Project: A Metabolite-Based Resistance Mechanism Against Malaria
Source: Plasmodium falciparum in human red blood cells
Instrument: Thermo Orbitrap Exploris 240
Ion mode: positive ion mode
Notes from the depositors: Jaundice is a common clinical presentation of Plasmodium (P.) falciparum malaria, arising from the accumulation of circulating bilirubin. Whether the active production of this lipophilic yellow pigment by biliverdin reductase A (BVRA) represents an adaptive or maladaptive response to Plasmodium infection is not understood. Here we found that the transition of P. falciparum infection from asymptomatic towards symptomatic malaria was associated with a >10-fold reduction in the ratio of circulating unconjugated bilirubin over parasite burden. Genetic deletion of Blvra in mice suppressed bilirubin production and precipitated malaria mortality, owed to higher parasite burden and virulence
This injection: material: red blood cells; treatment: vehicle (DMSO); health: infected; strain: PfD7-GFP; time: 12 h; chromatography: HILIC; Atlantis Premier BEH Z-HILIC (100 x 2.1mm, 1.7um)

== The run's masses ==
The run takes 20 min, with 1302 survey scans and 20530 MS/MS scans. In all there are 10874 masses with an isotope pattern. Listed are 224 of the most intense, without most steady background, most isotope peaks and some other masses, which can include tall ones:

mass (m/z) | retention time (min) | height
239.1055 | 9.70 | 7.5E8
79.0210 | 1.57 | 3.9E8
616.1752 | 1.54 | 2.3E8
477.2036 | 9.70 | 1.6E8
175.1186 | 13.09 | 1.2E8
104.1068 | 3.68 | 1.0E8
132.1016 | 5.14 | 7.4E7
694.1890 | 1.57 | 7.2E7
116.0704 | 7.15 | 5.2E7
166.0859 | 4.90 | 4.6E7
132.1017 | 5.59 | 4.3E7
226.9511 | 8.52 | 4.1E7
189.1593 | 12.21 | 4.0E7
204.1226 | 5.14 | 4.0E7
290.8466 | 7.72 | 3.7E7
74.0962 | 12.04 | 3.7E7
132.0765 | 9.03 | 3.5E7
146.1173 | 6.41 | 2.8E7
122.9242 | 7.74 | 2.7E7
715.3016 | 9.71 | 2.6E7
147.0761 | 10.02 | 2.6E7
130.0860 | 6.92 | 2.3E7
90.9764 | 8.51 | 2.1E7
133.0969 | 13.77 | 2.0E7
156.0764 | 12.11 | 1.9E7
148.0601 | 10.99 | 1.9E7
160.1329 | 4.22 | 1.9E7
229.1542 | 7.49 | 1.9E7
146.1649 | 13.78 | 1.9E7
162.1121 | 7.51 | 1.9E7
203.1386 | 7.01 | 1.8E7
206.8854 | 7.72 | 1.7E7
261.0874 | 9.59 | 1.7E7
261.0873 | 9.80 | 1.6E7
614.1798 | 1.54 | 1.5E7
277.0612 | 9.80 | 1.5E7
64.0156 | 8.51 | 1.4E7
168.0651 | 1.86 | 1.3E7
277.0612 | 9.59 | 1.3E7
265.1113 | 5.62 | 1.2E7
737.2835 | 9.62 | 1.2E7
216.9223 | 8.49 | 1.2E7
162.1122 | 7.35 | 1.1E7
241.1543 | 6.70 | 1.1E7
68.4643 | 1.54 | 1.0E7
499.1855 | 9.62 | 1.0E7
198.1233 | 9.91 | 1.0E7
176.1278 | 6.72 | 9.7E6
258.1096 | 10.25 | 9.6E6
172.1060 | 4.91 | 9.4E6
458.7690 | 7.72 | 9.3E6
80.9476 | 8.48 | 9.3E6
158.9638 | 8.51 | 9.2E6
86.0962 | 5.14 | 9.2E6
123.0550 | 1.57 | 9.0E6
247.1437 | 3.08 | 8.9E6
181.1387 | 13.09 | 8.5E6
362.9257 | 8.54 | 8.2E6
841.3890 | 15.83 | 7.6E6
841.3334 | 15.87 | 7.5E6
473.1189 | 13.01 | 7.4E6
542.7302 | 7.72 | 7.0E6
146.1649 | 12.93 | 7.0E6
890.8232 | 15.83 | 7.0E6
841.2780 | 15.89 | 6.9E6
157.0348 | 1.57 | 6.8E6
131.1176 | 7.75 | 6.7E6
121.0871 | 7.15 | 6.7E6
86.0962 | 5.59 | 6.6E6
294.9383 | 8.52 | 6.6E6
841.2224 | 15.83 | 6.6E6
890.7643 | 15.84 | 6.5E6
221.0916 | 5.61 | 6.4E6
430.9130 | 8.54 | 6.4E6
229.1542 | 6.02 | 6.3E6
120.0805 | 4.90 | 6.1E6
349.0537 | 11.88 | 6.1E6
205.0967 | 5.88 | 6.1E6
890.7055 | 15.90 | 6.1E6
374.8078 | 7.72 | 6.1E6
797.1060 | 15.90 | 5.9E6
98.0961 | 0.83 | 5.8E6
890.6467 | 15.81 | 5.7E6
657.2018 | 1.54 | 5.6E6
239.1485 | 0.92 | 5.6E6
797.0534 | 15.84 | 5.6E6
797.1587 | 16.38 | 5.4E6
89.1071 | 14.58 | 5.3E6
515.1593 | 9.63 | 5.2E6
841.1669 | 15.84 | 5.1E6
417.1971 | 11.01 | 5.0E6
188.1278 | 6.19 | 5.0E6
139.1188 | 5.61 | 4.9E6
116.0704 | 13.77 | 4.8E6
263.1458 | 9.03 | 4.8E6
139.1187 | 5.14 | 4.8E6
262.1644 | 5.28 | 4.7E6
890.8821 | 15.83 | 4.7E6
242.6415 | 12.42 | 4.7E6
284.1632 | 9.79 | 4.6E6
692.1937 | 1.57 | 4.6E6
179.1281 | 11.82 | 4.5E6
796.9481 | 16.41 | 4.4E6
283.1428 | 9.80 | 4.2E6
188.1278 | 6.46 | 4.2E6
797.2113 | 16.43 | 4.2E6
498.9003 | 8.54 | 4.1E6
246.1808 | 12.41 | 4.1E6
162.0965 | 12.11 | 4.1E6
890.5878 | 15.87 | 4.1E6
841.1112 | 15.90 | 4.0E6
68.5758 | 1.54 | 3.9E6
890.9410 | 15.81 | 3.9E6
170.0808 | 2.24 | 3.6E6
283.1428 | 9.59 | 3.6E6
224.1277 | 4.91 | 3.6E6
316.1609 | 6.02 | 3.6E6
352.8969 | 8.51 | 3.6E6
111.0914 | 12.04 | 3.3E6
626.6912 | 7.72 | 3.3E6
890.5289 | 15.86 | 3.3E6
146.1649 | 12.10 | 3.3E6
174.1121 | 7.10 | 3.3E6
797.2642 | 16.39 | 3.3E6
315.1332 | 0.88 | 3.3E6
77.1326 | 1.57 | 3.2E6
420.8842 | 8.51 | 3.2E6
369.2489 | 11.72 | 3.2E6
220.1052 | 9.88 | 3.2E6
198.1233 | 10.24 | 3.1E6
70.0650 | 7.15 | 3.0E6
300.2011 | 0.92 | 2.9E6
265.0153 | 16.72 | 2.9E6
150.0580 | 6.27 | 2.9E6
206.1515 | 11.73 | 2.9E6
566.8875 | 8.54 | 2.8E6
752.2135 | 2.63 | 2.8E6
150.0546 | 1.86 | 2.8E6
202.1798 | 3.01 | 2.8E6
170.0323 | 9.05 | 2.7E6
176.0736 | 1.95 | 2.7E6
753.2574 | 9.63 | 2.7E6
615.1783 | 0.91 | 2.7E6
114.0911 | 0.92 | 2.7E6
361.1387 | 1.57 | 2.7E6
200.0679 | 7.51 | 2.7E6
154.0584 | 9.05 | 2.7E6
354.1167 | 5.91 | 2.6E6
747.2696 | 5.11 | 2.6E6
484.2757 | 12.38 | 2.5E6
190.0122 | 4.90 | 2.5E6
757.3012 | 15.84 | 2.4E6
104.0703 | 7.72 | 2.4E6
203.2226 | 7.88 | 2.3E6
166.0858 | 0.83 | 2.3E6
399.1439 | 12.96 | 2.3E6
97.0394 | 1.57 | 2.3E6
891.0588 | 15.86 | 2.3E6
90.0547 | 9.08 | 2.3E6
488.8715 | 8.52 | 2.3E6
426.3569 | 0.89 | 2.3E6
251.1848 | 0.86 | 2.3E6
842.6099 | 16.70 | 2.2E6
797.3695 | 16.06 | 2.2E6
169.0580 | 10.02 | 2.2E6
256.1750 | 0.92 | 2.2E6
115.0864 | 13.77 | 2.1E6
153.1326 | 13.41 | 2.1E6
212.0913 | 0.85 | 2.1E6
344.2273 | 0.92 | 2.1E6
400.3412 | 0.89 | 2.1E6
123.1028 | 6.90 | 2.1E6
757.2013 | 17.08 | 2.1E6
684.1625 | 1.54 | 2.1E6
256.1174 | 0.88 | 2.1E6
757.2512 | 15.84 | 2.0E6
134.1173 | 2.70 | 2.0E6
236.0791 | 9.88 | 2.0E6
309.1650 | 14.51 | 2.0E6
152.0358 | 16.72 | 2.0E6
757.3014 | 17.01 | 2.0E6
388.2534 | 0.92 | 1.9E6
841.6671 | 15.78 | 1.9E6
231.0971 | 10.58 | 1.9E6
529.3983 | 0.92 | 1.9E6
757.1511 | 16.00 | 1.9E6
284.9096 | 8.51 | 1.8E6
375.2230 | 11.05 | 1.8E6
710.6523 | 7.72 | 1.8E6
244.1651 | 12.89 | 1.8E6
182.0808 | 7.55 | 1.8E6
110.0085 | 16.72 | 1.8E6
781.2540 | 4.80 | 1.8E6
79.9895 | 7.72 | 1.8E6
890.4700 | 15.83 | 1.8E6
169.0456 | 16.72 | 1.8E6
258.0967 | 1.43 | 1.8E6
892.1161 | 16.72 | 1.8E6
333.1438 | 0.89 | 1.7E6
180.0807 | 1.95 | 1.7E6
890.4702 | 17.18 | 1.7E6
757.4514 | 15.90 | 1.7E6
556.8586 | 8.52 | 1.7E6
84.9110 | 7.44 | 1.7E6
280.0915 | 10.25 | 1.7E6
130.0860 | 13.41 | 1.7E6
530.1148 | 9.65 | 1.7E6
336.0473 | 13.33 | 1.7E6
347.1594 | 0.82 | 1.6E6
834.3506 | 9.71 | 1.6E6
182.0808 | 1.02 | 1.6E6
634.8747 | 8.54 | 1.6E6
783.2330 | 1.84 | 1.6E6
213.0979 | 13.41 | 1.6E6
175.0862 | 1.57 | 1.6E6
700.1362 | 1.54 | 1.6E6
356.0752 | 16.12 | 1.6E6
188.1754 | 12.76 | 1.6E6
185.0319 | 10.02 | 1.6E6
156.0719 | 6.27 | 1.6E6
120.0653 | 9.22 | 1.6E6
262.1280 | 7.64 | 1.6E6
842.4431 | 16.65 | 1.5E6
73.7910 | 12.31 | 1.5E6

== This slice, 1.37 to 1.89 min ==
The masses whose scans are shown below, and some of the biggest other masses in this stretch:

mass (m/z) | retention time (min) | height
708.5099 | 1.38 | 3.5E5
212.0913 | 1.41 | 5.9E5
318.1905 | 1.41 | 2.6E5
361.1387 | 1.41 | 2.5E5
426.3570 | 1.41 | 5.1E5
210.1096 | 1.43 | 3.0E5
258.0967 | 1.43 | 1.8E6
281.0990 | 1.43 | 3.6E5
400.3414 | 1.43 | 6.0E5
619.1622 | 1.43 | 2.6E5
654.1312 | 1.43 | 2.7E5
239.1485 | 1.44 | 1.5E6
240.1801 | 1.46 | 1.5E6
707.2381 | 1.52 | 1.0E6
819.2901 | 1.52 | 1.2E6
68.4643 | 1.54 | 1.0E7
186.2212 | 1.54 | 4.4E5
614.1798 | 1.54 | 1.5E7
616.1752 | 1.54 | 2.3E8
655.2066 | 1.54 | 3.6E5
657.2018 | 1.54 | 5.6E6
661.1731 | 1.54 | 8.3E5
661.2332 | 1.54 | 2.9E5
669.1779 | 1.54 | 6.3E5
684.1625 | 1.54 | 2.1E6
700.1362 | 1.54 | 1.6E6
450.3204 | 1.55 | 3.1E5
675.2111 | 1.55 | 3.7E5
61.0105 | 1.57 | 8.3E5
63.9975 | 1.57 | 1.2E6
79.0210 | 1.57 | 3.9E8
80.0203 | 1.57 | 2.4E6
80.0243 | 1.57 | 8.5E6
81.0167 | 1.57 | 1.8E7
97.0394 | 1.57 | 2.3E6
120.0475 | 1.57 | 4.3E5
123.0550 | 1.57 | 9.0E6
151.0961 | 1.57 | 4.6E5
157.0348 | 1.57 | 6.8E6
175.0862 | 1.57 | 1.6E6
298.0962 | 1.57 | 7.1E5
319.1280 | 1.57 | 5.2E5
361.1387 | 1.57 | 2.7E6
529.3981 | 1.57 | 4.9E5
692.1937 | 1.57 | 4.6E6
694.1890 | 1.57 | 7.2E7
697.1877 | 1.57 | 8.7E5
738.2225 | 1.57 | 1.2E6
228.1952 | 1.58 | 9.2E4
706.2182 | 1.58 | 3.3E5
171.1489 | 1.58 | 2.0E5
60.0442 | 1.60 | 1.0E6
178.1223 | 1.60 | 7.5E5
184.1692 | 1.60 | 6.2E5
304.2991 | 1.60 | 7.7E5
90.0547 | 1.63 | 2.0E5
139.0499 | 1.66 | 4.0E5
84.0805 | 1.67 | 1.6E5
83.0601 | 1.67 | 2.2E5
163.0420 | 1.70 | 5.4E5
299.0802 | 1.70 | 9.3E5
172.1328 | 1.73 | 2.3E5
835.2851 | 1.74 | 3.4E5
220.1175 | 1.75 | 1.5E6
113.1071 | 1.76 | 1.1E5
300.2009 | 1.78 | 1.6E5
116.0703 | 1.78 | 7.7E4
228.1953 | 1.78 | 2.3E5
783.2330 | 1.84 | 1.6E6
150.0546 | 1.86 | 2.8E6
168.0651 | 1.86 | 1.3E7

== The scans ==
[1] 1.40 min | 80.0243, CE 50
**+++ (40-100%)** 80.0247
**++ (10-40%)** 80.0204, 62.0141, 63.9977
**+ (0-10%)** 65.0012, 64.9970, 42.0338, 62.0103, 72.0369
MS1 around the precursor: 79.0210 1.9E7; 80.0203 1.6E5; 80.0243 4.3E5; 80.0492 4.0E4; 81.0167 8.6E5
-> Composition C2H7OS+; not identified further. The selected precursor is its M+1 isotope peak.

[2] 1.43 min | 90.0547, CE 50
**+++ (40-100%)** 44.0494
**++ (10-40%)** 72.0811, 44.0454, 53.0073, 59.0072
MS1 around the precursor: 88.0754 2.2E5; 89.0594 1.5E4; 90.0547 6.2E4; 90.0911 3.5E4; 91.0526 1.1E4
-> C3H8NO2+; most likely C3H7NO2 as [M+H]+. No structure assigned. (p = 0.83).
Fragment ions: 44.0494 C2H6N+
Structure candidates for C3H7NO2 [M+H]+, most likely first: beta-Alanine, NCCC(=O)O (0.37) | something else (0.63)

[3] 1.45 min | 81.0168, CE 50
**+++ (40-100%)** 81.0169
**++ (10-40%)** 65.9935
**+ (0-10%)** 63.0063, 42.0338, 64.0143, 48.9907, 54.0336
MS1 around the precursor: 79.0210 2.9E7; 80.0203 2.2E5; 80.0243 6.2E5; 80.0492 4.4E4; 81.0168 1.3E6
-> Mass differences fit H2O to 63.0063. Fragments with one fitting formula: 42.0338 C2H4N+.

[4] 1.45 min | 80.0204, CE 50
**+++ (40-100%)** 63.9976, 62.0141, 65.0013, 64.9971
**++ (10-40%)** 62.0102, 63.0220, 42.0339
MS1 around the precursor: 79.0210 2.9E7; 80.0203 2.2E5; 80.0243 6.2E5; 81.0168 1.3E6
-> Mass differences fit H2O to 62.0102. The spectrum may be mixed.

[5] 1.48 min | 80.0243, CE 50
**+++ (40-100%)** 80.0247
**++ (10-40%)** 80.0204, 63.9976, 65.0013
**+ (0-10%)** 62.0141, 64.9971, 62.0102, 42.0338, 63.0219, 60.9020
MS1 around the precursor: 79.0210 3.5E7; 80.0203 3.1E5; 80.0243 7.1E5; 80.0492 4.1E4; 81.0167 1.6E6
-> Composition C2H7OS+; not identified further. The selected precursor is its M+1 isotope peak.

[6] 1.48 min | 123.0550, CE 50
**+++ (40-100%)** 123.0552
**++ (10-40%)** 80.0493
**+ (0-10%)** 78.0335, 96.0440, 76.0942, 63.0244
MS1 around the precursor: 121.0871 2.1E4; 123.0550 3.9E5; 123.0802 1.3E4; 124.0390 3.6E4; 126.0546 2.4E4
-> Likely Nicotinamide, NC(=O)c1cccnc1 or a close isomer (C6H6N2O, [M+H]+). (p = 0.72).
Fragment ions: 123.0552 C6H7N2O+ precursor | 96.0440 C5H6NO+ | 80.0493 C5H6N+ | 78.0335 C5H4N+
Structure candidates for C6H6N2O [M+H]+, most likely first: Nicotinamide, NC(=O)c1cccnc1 (0.44) | something else (0.56)

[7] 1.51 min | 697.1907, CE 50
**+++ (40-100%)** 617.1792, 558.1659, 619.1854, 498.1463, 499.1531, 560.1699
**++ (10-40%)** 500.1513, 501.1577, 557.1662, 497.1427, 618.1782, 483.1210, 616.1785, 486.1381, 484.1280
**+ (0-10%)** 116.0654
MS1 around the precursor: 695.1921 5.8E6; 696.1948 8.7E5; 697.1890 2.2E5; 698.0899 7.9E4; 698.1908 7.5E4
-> Not annotated.

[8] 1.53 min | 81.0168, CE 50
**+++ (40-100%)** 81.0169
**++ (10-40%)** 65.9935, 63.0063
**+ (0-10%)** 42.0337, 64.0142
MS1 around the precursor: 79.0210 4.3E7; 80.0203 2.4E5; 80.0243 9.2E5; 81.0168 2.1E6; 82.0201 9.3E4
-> Mass differences fit H2O to 63.0063. Fragments with one fitting formula: 42.0337 C2H4N+.

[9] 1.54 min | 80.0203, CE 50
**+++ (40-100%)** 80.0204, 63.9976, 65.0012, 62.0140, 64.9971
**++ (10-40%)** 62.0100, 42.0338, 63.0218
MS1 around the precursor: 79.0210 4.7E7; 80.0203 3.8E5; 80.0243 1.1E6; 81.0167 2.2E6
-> Mass differences fit H2O to 62.0100. The spectrum may be mixed.

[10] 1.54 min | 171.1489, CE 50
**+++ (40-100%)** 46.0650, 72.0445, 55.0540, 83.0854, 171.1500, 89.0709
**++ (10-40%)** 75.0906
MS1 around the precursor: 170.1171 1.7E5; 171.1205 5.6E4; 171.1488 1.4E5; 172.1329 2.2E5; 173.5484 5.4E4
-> Composition C9H19N2O+; not identified further. (p = 1.00). Likely class: Organic carbonic acids and derivatives.
Fragment ions: 171.1500 C9H19N2O+ precursor | 89.0709 C3H9N2O+ | 83.0854 C6H11+ | 75.0906 C3H11N2+ | 72.0445 C3H6NO+ | 55.0540 C4H7+ | 46.0650 C2H8N+

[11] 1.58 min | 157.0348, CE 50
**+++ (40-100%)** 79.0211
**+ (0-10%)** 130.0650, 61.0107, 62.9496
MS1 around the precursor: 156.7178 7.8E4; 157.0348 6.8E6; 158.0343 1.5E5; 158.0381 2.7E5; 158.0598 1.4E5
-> Composition C4H13O2S2+; not identified further. (p = 0.97).
Fragment ions: 79.0211 C2H7OS+ | 61.0107 C2H5S+

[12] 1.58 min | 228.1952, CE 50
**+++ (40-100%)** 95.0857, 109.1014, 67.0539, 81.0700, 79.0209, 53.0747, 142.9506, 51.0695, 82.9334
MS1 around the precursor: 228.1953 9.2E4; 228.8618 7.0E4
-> Composition C13H26NO2+; not identified further. (p = 0.95).
Fragment ions: 109.1014 C8H13+ | 95.0857 C7H11+ | 81.0700 C6H9+ | 67.0539 C5H7+

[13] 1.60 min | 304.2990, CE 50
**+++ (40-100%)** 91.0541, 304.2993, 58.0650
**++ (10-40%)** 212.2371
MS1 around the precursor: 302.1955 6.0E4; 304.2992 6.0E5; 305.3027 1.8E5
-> Benzododecinium, CCCCCCCCCCCC[N+](C)(C)Cc1ccccc1 or a close isomer (C21H38N, [M]+). (p = 0.97).
Fragment ions: 304.2993 C21H38N+ precursor | 212.2371 C14H30N+ | 91.0541 C7H7+ | 58.0650 C3H8N+

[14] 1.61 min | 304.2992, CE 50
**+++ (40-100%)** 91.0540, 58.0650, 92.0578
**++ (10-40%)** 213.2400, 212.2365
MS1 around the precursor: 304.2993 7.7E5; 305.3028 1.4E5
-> Benzododecinium, CCCCCCCCCCCC[N+](C)(C)Cc1ccccc1 or a close isomer (C21H38N, [M]+). (p = 0.98).
Fragment ions: 212.2365 C14H30N+ | 91.0540 C7H7+ | 58.0650 C3H8N+
Structure candidates for C21H38N [M]+, most likely first: Benzododecinium, CCCCCCCCCCCC[N+](C)(C)Cc1ccccc1 (0.50) | something else (0.50)

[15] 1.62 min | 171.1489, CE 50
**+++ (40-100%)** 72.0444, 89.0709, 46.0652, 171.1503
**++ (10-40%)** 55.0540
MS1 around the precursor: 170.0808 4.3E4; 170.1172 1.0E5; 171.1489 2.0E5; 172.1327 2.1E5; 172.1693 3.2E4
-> 3-Cyclohexyl-1,1-dimethylurea, CN(C)C(=O)NC1CCCCC1; C9H18N2O, [M+H]+. No standard was run. (p = 0.92).
Fragment ions: 171.1503 C9H19N2O+ precursor | 89.0709 C3H9N2O+ | 72.0444 C3H6NO+ | 55.0540 C4H7+ | 46.0652 C2H8N+
Structure candidates for C9H18N2O [M+H]+, most likely first: 3-Cyclohexyl-1,1-dimethylurea, CN(C)C(=O)NC1CCCCC1 (0.92) | something else (0.08)

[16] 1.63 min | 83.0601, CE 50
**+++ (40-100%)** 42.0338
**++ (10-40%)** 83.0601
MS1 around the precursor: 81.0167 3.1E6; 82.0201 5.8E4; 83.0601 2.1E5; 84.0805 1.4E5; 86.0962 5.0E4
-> Composition C4H7N2+; not identified further. (p = 0.95).
Fragment ions: 83.0601 C4H7N2+ precursor | 42.0338 C2H4N+

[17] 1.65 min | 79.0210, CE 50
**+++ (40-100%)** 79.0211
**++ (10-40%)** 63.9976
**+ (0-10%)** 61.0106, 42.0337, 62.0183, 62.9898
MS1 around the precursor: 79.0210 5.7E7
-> [M+H]+ of C2H6OS, probably Dimethyl sulfoxide, C[S+](C)[O-]. (p = 0.77).
Fragment ions: 79.0211 C2H7OS+ precursor | 62.9898 CH3OS+ | 61.0106 C2H5S+
Structure candidates for C2H6OS [M+H]+, most likely first: Dimethyl sulfoxide, C[S+](C)[O-] (0.77) | something else (0.23)

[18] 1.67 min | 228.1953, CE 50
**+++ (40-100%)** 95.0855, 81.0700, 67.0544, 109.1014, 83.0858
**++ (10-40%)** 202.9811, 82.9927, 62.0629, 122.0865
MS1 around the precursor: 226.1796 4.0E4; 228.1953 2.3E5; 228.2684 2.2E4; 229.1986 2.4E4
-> Composition C13H26NO2+; not identified further. (p = 1.00).
Fragment ions: 109.1014 C8H13+ | 95.0855 C7H11+ | 83.0858 C6H11+ | 81.0700 C6H9+ | 67.0544 C5H7+

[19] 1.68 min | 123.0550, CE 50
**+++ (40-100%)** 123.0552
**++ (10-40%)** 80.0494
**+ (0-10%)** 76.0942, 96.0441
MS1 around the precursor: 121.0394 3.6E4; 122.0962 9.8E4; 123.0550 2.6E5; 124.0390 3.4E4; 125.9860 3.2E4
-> C6H7N2O+; most likely C6H6N2O as [M+H]+. No structure assigned. (p = 0.91).
Fragment ions: 123.0552 C6H7N2O+ precursor | 96.0441 C5H6NO+ | 80.0494 C5H6N+
Structure candidates for C6H6N2O [M+H]+, most likely first: Nicotinamide, NC(=O)c1cccnc1 (0.49) | Isonicotinamide, NC(=O)c1ccncc1 (0.15) | CC1=NNC(=O)C12C=C2 (in silico) (0.03) | something else (0.33)

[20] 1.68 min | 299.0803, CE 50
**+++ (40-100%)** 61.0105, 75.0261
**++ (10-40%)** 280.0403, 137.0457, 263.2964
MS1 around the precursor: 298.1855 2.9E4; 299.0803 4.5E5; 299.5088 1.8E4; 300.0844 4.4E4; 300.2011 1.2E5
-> Composition C11H15N4O4S+; not identified further. (p = 0.99).
Fragment ions: 137.0457 C5H5N4O+ | 75.0261 C3H7S+ | 61.0105 C2H5S+

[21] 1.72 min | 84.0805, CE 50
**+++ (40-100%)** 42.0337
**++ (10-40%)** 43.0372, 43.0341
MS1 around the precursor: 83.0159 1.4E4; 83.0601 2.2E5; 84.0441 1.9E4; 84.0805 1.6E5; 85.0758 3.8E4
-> Composition C5H10N+; not identified further. Possibly formed in the source. (p = 1.00).
Fragment ions: 42.0337 C2H4N+

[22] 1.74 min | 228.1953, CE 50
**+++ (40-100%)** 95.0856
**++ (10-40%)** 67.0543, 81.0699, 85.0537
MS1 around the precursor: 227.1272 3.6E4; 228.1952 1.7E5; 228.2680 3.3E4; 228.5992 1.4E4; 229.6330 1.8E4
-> Composition C13H26NO2+; not identified further. (p = 1.00).
Fragment ions: 95.0856 C7H11+ | 81.0699 C6H9+ | 67.0543 C5H7+

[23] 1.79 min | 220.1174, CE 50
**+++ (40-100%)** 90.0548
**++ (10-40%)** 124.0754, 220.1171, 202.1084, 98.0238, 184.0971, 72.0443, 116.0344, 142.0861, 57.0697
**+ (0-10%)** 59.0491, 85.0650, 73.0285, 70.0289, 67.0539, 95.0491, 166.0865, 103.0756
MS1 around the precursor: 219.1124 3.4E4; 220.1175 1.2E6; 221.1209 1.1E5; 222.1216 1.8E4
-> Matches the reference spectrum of pantothenic acid. Formula C9H17NO5, ion [M+H]+, structure CC(C)(CO)C(O)C(=O)NCCC(=O)O.
Fragment ions: 220.1171 C9H18NO5+ precursor | 184.0971 C9H14NO3+ | 166.0865 C9H12NO2+ | 142.0861 C7H12NO2+ | 124.0754 C7H10NO+ | 116.0344 C4H6NO3+ (*C(=O)NCCC(=O)O) | 103.0756 C5H11O2+ (*C(O)C(C)(C)CO) | 98.0238 C4H4NO2+ | 95.0491 C6H7O+ | 90.0548 C3H8NO2+ | 85.0650 C5H9O+ | 73.0285 C3H5O2+ | 72.0443 C3H6NO+ | 70.0289 C3H4NO+ | 67.0539 C5H7+ | 59.0491 C3H7O+ | 57.0697 C4H9+

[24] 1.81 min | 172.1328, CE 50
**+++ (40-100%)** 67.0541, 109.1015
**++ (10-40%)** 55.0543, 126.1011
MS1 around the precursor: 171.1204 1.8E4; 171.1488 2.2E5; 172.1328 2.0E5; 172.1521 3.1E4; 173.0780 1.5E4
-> Composition C9H18NO2+; not identified further. (p = 1.00).
Fragment ions: 109.1015 C8H13+ | 67.0541 C5H7+ | 55.0543 C4H7+

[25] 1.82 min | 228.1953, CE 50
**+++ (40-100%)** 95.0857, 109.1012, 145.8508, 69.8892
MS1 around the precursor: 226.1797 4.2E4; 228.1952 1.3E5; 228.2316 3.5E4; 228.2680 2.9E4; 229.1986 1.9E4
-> Composition C13H26NO2+; not identified further. (p = 0.98).
Fragment ions: 109.1012 C8H13+ | 95.0857 C7H11+

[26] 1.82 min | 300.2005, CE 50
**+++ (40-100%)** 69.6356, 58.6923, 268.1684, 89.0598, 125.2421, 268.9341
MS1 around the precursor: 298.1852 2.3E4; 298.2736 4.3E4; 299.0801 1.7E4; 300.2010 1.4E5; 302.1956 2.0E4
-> Ion formula probably C12H30NO7+. This ion alone may not settle the call. Some main peaks are unassigned, so the spectrum may be mixed.

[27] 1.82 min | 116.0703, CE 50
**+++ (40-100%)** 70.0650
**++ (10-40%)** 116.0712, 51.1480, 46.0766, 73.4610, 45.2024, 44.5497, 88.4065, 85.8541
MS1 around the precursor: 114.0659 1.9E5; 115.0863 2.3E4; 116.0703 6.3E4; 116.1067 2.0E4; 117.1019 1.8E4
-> C5H10NO2+; most likely C5H9NO2 as [M+H]+. No structure assigned. A better scan would help confirm this. (p = 0.78).
Fragment ions: 116.0712 C5H10NO2+ precursor | 70.0650 C4H8N+
Structure candidates for C5H9NO2 [M+H]+, most likely first: Proline, O=C(O)C1CCCN1 (0.32) | something else (0.68)

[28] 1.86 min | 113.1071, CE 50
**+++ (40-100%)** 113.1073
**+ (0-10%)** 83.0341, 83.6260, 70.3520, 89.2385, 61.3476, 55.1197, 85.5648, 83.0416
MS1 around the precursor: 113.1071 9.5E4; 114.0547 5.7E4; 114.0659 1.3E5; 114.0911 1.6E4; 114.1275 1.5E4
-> Composition C6H13N2+; not identified further. A better scan would help confirm this.

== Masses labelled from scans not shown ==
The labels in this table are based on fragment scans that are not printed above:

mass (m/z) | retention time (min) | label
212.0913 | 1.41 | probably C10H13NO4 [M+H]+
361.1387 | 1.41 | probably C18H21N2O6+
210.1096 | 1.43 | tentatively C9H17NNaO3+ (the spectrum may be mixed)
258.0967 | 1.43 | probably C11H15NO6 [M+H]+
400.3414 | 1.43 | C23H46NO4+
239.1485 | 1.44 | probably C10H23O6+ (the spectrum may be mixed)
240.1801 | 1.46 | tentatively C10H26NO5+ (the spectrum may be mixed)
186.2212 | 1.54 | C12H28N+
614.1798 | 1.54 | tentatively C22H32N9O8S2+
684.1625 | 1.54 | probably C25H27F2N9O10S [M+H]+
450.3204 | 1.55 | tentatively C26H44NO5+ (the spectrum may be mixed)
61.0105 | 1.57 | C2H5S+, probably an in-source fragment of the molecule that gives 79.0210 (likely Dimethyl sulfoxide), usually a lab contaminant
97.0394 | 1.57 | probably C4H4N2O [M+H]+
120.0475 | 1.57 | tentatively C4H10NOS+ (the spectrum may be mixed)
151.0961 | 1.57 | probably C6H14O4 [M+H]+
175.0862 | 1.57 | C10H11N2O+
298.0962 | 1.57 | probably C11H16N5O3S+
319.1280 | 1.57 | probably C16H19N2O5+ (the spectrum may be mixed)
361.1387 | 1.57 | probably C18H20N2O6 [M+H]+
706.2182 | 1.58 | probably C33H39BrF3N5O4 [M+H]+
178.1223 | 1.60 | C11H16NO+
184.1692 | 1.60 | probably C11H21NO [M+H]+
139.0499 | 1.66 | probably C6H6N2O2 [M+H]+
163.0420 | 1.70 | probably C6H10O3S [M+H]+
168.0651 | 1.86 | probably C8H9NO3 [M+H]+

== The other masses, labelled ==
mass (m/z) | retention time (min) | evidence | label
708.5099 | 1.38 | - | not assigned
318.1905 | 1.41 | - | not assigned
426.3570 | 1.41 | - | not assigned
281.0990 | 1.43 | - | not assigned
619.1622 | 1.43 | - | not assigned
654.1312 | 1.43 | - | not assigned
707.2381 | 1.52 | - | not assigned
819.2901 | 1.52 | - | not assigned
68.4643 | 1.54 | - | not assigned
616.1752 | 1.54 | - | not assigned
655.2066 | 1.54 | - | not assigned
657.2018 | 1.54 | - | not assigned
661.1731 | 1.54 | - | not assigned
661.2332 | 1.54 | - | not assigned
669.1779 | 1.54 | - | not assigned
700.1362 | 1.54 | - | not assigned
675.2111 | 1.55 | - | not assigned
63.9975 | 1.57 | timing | probably an in-source fragment of the molecule that gives 79.0210 (likely Dimethyl sulfoxide), usually a lab contaminant
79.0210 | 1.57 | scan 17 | likely Dimethyl sulfoxide, C2H6OS [M+H]+, usually a lab contaminant
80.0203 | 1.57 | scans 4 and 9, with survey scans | probably an isotope peak of 79.0210
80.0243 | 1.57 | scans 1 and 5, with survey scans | probably an isotope peak of 79.0210
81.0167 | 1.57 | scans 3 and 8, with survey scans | probably an isotope peak of 79.0210
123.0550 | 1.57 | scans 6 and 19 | likely Nicotinamide or an isomer, C6H6N2O [M+H]+
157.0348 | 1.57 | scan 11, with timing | probably [2M+H]+ of the molecule that gives 79.0210 (likely Dimethyl sulfoxide), usually a lab contaminant
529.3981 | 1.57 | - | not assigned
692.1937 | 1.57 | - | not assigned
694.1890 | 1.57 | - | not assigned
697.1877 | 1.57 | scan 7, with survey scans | probably an isotope peak of 694.1890
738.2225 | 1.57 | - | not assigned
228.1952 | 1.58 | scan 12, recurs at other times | C13H26NO2+ (perhaps background, or a peak's tail)
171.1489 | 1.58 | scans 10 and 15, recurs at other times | 3-Cyclohexyl-1,1-dimethylurea, C9H18N2O [M+H]+ (perhaps background, or a peak's tail)
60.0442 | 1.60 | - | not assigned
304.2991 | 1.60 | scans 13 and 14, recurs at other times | Benzododecinium or an isomer, C21H38N [M]+, usually a lab contaminant (perhaps background, or a peak's tail)
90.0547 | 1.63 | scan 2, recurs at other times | probably C3H7NO2 [M+H]+ (perhaps background, or a peak's tail)
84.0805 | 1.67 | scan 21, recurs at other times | C5H10N+ (perhaps background, or a peak's tail)
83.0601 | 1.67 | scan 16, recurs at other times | C4H7N2+ (perhaps background, or a peak's tail)
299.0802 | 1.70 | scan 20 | C11H15N4O4S+
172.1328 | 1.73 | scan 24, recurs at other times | C9H18NO2+ (perhaps background, or a peak's tail)
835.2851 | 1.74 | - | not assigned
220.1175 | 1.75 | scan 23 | putatively pantothenic acid, C9H17NO5 [M+H]+
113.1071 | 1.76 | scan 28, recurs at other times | probably C6H13N2+ (perhaps background, or a peak's tail)
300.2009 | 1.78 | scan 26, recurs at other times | tentatively C12H30NO7+ (the spectrum may be mixed) (perhaps background, or a peak's tail)
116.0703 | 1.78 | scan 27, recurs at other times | probably C5H9NO2 [M+H]+ (perhaps background, or a peak's tail)
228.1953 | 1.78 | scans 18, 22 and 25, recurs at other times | C13H26NO2+ (perhaps background, or a peak's tail)
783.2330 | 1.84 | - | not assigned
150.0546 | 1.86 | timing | probably [M+H-H2O]+ of the molecule that gives 168.0651 (C8H9NO3)

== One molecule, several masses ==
- At 1.57 min, 4 masses probably come from one molecule, likely Dimethyl sulfoxide (C2H6OS), usually a lab contaminant: 79.0210 [M+H]+, 157.0348 [2M+H]+, 61.0105 fragment and 63.9975 fragment.
- At 1.86 min, 2 masses probably come from one molecule, C8H9NO3: 168.0651 [M+H]+ and 150.0546 [M+H-H2O]+.